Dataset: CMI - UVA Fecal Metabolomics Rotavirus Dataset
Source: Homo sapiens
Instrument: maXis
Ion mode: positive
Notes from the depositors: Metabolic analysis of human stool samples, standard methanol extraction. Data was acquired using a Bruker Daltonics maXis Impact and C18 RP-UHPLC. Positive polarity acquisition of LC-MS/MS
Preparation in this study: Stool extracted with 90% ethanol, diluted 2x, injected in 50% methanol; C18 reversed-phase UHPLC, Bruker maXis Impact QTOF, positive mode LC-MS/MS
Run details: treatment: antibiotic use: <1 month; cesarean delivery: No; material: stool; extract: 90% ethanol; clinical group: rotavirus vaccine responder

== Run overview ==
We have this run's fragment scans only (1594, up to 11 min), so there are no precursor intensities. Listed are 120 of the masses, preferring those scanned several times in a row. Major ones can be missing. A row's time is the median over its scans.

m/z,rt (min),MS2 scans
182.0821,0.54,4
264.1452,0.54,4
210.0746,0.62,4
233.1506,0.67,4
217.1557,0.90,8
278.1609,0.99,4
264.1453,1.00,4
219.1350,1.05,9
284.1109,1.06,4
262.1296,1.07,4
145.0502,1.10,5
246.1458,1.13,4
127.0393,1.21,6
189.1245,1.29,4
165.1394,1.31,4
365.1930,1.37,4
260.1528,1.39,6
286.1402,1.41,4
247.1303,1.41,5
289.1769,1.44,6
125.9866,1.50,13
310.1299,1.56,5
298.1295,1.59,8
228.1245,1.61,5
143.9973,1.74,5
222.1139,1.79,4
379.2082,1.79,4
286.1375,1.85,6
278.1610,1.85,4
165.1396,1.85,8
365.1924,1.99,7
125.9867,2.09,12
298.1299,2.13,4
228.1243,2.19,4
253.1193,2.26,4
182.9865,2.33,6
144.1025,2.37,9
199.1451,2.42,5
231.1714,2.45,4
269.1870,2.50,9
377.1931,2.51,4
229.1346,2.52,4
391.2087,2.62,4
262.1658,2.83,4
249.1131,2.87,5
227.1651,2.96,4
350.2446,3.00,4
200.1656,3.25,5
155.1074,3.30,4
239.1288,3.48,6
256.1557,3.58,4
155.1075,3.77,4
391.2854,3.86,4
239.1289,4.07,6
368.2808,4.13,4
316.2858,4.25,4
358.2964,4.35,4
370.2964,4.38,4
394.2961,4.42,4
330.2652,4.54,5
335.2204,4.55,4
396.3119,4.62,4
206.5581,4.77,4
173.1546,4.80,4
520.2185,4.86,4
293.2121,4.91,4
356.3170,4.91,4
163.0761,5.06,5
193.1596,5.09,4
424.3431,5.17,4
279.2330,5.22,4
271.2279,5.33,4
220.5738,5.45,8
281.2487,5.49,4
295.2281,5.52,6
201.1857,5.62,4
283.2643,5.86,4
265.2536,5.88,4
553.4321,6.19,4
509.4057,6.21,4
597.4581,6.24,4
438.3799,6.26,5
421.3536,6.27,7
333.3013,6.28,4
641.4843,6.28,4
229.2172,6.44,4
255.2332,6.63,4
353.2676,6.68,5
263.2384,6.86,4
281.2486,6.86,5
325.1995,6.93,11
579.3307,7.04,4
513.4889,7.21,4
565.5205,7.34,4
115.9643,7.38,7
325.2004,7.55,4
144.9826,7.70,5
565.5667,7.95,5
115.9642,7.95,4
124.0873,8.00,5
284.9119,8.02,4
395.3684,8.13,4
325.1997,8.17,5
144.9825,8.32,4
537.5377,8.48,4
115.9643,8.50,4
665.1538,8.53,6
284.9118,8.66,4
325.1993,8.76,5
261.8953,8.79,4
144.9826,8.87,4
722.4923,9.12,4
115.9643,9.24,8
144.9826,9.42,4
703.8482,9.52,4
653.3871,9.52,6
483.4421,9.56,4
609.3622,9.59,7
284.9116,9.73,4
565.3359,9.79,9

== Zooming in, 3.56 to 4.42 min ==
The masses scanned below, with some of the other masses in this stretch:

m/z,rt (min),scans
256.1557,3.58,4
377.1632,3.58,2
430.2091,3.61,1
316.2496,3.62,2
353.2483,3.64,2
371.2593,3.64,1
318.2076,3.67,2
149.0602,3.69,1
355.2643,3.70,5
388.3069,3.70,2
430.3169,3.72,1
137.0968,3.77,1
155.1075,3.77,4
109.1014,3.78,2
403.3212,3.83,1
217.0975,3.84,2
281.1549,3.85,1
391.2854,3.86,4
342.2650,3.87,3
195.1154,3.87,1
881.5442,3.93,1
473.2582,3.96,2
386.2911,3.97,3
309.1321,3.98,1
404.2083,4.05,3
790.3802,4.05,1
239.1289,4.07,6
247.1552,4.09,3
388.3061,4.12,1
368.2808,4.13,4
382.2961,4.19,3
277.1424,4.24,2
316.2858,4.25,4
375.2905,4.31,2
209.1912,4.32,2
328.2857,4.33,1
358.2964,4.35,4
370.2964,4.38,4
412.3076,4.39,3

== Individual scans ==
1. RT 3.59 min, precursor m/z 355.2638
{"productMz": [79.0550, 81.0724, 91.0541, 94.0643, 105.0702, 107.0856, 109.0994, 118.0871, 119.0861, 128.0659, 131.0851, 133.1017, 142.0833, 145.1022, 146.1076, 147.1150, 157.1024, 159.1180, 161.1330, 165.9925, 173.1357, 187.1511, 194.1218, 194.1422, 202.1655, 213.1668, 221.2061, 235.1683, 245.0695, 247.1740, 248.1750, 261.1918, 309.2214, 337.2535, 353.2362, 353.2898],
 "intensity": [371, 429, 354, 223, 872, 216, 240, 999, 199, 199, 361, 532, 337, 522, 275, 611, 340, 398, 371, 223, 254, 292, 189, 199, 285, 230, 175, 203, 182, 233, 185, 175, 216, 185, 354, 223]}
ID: Mass differences fit H2O to 337.2535, C2H6O to 309.2214. Small ions: 161.1330 C12H17+, 159.1180 C12H15+, 145.1022 C11H13+, 133.1017 C10H13+, 131.0851 C10H11+, 119.0861 C9H11+, 118.0871 C5H12NO2+, 107.0856 C8H11+, 105.0702 C8H9+, 91.0541 C7H7+, 79.0550 C6H7+. Commonly read as 91.0541 (benzyl or tropylium), though other structures fit.

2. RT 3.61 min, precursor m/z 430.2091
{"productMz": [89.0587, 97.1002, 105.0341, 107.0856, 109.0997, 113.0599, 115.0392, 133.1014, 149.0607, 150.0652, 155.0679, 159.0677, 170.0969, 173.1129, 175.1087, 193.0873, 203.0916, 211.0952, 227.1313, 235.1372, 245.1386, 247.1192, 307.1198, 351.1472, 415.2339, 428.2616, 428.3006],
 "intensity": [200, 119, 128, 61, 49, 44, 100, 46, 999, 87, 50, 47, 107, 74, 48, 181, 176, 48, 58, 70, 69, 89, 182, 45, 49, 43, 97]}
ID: C20H32NO9+; most likely C20H28O9 as [M+NH4]+. No structure assigned. Likely class: Benzene and substituted derivatives.
Chance of each structure for C20H28O9 [M+NH4]+: O=C(CCCC(=O)OCCOCCOC(=O)c1ccccc1)OCCOCCO (in silico), p=12% | something else, p=88%
Peak assignments: 247.1192: C11H19O6+ loss of C9H13NO3 | 245.1386: C12H21O5+ loss of C8H11NO4 | 203.0916: C9H15O5+ | 193.0873: C11H13O3+ | 170.0969: C12H12N+ | 149.0607: C9H9O2+ | 133.1014: C10H13+ | 115.0392: C5H7O3+ | 113.0599: C6H9O2+ | 107.0856: C8H11+ | 105.0341: C7H5O+

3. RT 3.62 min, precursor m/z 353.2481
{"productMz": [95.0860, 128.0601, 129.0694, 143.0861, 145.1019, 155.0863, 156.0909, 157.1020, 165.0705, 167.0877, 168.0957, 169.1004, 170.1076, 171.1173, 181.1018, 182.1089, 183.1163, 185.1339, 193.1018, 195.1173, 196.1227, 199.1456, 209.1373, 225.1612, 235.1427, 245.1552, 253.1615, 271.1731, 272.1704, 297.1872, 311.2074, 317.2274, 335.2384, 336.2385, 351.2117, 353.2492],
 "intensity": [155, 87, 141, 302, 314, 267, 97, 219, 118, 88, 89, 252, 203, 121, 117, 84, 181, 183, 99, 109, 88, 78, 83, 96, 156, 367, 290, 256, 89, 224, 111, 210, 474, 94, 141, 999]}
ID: Ion formula C24H33O2+; adduct and structure open.
Peak assignments: 353.2492: precursor | 335.2384: C24H31O+ loss of H2O | 317.2274: C24H29+ loss of 2 H2O | 245.1552: C16H21O2+ loss of C8H12 | 195.1173: C15H15+ loss of C9H18O2 | 193.1018: C15H13+ loss of C9H20O2 | 183.1163: C14H15+ loss of C10H18O2 | 182.1089: C14H14+• | 181.1018: C14H13+ loss of C10H20O2 | 171.1173: C13H15+ loss of C11H18O2 | 165.0705: C13H9+ loss of C11H24O2 | 157.1020: C12H13+ loss of C12H20O2 | 155.0863: C12H11+ loss of C12H22O2 | 145.1019: C11H13+ | 143.0861: C11H11+ | 129.0694: C10H9+ | 95.0860: C7H11+

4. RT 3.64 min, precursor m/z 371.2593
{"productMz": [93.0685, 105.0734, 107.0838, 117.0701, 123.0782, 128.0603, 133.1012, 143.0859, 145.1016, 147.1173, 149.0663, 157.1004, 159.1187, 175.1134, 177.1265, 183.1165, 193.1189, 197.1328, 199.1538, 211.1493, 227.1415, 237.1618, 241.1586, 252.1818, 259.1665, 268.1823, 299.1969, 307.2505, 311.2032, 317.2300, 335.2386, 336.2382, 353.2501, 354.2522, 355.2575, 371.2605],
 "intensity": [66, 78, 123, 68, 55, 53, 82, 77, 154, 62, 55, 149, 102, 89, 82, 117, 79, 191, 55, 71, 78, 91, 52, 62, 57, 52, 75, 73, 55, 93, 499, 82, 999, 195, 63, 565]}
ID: Ion formula C24H35O3+; adduct and structure open.
Peak assignments: 371.2605: precursor | 353.2501: C24H33O2+ loss of H2O | 335.2386: C24H31O+ loss of 2 H2O | 241.1586: C17H21O+ loss of C7H14O2 | 211.1493: C16H19+ loss of C8H16O3 | 197.1328: C15H17+ loss of C9H18O3 | 183.1165: C14H15+ loss of C10H20O3 | 147.1173: C11H15+ | 145.1016: C11H13+ | 143.0859: C11H11+ | 133.1012: C10H13+ | 117.0701: C9H9+

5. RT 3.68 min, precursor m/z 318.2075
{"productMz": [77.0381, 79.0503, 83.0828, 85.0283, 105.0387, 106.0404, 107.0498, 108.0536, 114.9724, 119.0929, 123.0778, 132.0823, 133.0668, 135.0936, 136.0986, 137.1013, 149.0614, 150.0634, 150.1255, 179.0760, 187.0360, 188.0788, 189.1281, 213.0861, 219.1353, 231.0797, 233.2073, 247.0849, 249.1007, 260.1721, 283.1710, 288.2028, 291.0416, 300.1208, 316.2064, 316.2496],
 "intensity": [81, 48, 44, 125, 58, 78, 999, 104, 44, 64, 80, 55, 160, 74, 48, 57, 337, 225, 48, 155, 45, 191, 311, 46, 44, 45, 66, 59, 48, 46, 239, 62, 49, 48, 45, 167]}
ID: Ion formula C19H28NO3+; adduct and structure open.
Peak assignments: 283.1710: C19H23O2+ loss of H2O + NH3 | 189.1281: C13H17O+ loss of C6H11NO2 | 107.0498: C7H7O+ | 85.0283: C4H5O2+ | 77.0381: C6H5+

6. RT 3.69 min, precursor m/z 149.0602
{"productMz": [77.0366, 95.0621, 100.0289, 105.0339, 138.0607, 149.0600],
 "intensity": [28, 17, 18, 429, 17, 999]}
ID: C9H9O2+; most likely C9H8O2 as [M+H]+. No structure assigned.
Chance of each structure for C9H8O2 [M+H]+: Cinnamic acid, O=C(O)C=Cc1ccccc1, p=19% | Vinyl benzoate, C=COC(=O)c1ccccc1, p=7% | something else, p=74%
Peak assignments: 149.0600: precursor | 105.0339: C7H5O+ loss of C2H4O

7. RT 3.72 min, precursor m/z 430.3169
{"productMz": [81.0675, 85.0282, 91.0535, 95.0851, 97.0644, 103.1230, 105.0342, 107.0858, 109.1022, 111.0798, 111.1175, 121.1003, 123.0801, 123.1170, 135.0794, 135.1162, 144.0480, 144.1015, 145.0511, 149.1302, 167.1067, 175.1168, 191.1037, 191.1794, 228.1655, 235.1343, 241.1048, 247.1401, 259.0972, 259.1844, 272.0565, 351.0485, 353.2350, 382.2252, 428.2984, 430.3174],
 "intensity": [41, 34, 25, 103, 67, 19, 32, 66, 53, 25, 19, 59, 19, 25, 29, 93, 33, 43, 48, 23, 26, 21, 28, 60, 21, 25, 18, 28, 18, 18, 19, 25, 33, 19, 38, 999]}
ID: Small ions: 123.1170 C9H15+, 111.1175 C8H15+, 109.1022 C8H13+, 107.0858 C8H11+, 103.1230 C5H15N2+, 95.0851 C7H11+, 85.0282 C4H5O2+.

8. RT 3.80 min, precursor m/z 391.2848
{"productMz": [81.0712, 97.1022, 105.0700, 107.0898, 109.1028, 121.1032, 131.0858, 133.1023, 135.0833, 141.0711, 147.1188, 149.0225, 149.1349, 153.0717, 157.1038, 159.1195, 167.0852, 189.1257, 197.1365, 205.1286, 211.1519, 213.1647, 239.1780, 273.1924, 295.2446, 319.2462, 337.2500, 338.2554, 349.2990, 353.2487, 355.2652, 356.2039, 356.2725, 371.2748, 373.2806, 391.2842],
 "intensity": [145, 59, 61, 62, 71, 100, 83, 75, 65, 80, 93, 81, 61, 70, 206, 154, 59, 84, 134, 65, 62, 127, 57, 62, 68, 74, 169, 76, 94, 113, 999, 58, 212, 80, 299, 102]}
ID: Ion formula C24H39O4+; adduct and structure open. Likely class: Steroids and steroid derivatives.
Peak assignments: 391.2842: precursor | 356.2725: C24H36O2+• | 355.2652: C24H35O2+ loss of 2 H2O | 213.1647: C16H21+ loss of C8H18O4 | 167.0852: C13H11+ | 141.0711: C11H9+ | 133.1023: C10H13+ | 131.0858: C10H11+ | 105.0700: C8H9+ | 97.1022: C7H13+

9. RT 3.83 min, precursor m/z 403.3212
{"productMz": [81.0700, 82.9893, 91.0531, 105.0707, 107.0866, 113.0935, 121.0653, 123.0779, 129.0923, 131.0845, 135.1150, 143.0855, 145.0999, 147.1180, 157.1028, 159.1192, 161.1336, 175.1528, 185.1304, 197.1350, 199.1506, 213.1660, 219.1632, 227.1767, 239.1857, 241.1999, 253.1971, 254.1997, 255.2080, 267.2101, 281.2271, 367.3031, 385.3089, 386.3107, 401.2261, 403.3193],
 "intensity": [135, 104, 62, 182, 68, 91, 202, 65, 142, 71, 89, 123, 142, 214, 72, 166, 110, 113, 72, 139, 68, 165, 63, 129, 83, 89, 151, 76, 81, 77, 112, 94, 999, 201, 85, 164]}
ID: Ion formula C26H43O3+; adduct and structure open.

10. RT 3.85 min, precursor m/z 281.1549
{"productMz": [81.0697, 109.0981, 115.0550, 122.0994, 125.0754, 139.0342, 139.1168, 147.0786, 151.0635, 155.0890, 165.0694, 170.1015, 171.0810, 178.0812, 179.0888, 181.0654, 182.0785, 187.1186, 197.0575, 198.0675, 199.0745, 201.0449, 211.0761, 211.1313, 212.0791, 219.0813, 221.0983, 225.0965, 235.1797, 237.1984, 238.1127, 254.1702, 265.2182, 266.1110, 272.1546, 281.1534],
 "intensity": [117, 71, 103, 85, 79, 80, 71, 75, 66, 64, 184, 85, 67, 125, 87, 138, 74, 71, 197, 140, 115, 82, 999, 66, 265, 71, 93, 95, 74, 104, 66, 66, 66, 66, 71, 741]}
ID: Ion formula C19H21O2+; adduct and structure open.
Chance of each structure for C19H20O2 [M+H]+: 4-O-Methylhonokiol, C=CCc1ccc(O)c(-c2ccc(OC)c(CC=C)c2)c1, p=33% | 2-(2-methoxy-5-prop-2-enylphenyl)-4-prop-2-enylphenol, C=CCc1ccc(O)c(-c2cc(CC=C)ccc2OC)c1, p=6% | 4-(4-methoxy-3-prop-2-enylphenyl)-2-prop-2-enylphenol, C=CCc1cc(-c2ccc(OC)c(CC=C)c2)ccc1O, p=4% | something else, p=57%
Peak assignments: 281.1534: precursor | 219.0813: C16H11O+ | 211.0761: C14H11O2+ loss of C5H10 | 198.0675: C13H10O2+• | 181.0654: C13H9O+ loss of C6H12O | 171.0810: C12H11O+ loss of C7H10O | 165.0694: C13H9+ loss of C6H12O2 | 115.0550: C9H7+ loss of C10H14O2 | 81.0697: C6H9+

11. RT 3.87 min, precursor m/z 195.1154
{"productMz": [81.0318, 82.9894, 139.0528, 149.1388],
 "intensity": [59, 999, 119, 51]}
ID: Mass differences fit C4H8 to 139.0528. Formula candidates: C8H20O3P+, score 0.14.

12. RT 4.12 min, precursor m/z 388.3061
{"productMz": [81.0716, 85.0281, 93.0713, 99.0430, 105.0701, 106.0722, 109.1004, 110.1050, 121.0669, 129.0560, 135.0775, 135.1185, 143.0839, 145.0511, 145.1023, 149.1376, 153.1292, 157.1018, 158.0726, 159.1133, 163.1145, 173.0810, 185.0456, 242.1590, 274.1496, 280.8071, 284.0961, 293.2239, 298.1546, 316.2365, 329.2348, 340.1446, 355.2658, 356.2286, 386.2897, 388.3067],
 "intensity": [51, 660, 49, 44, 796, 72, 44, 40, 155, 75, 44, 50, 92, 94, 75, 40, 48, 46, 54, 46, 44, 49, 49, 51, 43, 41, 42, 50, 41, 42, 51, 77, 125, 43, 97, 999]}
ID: Ion formula C21H42NO5+; adduct and structure open. A better scan would help confirm this.
Peak assignments: 388.3067: precursor | 173.0810: C8H13O4+ | 157.1018: C12H13+ | 145.1023: C11H13+ | 105.0701: C8H9+ | 85.0281: C4H5O2+

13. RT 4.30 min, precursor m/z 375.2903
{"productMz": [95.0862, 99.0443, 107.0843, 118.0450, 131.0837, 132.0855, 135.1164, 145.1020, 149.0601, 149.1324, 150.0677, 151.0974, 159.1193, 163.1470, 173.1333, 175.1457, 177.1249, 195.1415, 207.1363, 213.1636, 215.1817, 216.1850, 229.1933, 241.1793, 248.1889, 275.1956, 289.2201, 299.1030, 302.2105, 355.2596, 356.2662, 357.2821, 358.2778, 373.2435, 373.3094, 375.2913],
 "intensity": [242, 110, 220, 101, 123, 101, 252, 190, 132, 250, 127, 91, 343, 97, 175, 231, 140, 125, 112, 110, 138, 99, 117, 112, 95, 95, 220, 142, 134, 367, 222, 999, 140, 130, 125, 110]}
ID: Ion formula C24H39O3+; adduct and structure open.

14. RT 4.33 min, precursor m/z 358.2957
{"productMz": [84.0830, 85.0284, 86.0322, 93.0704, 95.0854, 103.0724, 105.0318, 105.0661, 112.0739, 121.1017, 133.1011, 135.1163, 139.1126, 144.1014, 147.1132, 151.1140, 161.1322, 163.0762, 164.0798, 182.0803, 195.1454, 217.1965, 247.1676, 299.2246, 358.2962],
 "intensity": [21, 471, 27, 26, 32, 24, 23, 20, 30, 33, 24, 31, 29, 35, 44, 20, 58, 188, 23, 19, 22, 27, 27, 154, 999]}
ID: Fragments are those of a acylcarnitine. Mass fits CAR 13:0, C20H39NO4, as [M+H]+.
Peak assignments: 358.2962: precursor | 163.0762: C10H11O2+ | 161.1322: C12H17+ | 144.1014: C7H14NO2+ | 139.1126: C9H15O+ | 135.1163: C10H15+ | 133.1011: C10H13+ | 121.1017: C9H13+ | 95.0854: C7H11+ | 93.0704: C7H9+ | 85.0284: C4H5O2+

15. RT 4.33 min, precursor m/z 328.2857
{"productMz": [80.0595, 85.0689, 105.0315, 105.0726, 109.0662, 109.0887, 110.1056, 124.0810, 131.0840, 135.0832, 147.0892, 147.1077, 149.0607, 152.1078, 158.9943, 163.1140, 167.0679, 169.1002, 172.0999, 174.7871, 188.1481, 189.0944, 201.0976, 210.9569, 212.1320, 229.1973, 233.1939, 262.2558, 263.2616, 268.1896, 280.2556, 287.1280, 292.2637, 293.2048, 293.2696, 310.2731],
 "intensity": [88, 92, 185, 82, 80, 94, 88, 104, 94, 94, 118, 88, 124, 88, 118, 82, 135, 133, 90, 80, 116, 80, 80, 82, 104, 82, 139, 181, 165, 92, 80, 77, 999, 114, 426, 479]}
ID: Ion formula C19H38NO3+; adduct and structure open.

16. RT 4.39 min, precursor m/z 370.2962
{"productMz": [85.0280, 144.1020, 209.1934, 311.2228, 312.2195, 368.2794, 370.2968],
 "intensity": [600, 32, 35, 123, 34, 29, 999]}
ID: Level 3: CAR 14:1 | C21H39NO4 | [M+H]+.
Peak assignments: 370.2968: precursor | 311.2228: C18H31O4+ loss of C3H9N | 144.1020: C7H14NO2+ | 85.0280: C4H5O2+

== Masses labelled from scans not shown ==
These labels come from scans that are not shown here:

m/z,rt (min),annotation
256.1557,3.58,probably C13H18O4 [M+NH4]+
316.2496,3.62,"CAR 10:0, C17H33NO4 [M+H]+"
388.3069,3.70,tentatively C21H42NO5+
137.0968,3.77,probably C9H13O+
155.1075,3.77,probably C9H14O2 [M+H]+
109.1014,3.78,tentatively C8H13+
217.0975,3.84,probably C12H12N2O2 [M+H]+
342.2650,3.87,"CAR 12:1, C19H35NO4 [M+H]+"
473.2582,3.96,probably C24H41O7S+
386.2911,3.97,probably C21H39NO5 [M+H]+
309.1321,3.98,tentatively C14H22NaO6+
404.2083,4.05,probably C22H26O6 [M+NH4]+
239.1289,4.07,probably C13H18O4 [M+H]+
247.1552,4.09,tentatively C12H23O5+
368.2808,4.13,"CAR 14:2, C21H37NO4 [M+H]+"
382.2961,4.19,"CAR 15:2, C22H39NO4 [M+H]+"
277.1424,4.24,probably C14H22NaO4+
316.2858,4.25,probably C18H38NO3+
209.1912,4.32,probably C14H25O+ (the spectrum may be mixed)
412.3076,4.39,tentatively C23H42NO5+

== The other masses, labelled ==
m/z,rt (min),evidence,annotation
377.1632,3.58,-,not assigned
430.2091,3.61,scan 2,probably C20H28O9 [M+NH4]+
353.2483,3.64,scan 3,C24H33O2+
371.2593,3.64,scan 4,C24H35O3+
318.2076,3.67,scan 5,C19H28NO3+
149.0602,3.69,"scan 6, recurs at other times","probably C9H8O2 [M+H]+ (perhaps background, or a peak's tail)"
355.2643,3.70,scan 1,not assigned
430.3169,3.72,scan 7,not assigned
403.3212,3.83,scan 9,probably C26H43O3+
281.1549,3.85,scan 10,C19H21O2+
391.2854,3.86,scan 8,C24H39O4+
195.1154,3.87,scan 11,not assigned
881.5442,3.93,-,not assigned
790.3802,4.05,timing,probably [2M+NH4]+ of the molecule that gives 404.2083 (C22H26O6)
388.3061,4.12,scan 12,probably C21H42NO5+
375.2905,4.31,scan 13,probably C24H39O3+
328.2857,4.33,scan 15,probably C19H38NO3+
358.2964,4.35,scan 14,"CAR 13:0, C20H39NO4 [M+H]+"
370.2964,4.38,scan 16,"CAR 14:1, C21H39NO4 [M+H]+"

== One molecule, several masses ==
- At 4.05 min, 2 masses probably come from one molecule, C22H26O6: 404.2083 [M+NH4]+ and 790.3802 [2M+NH4]+.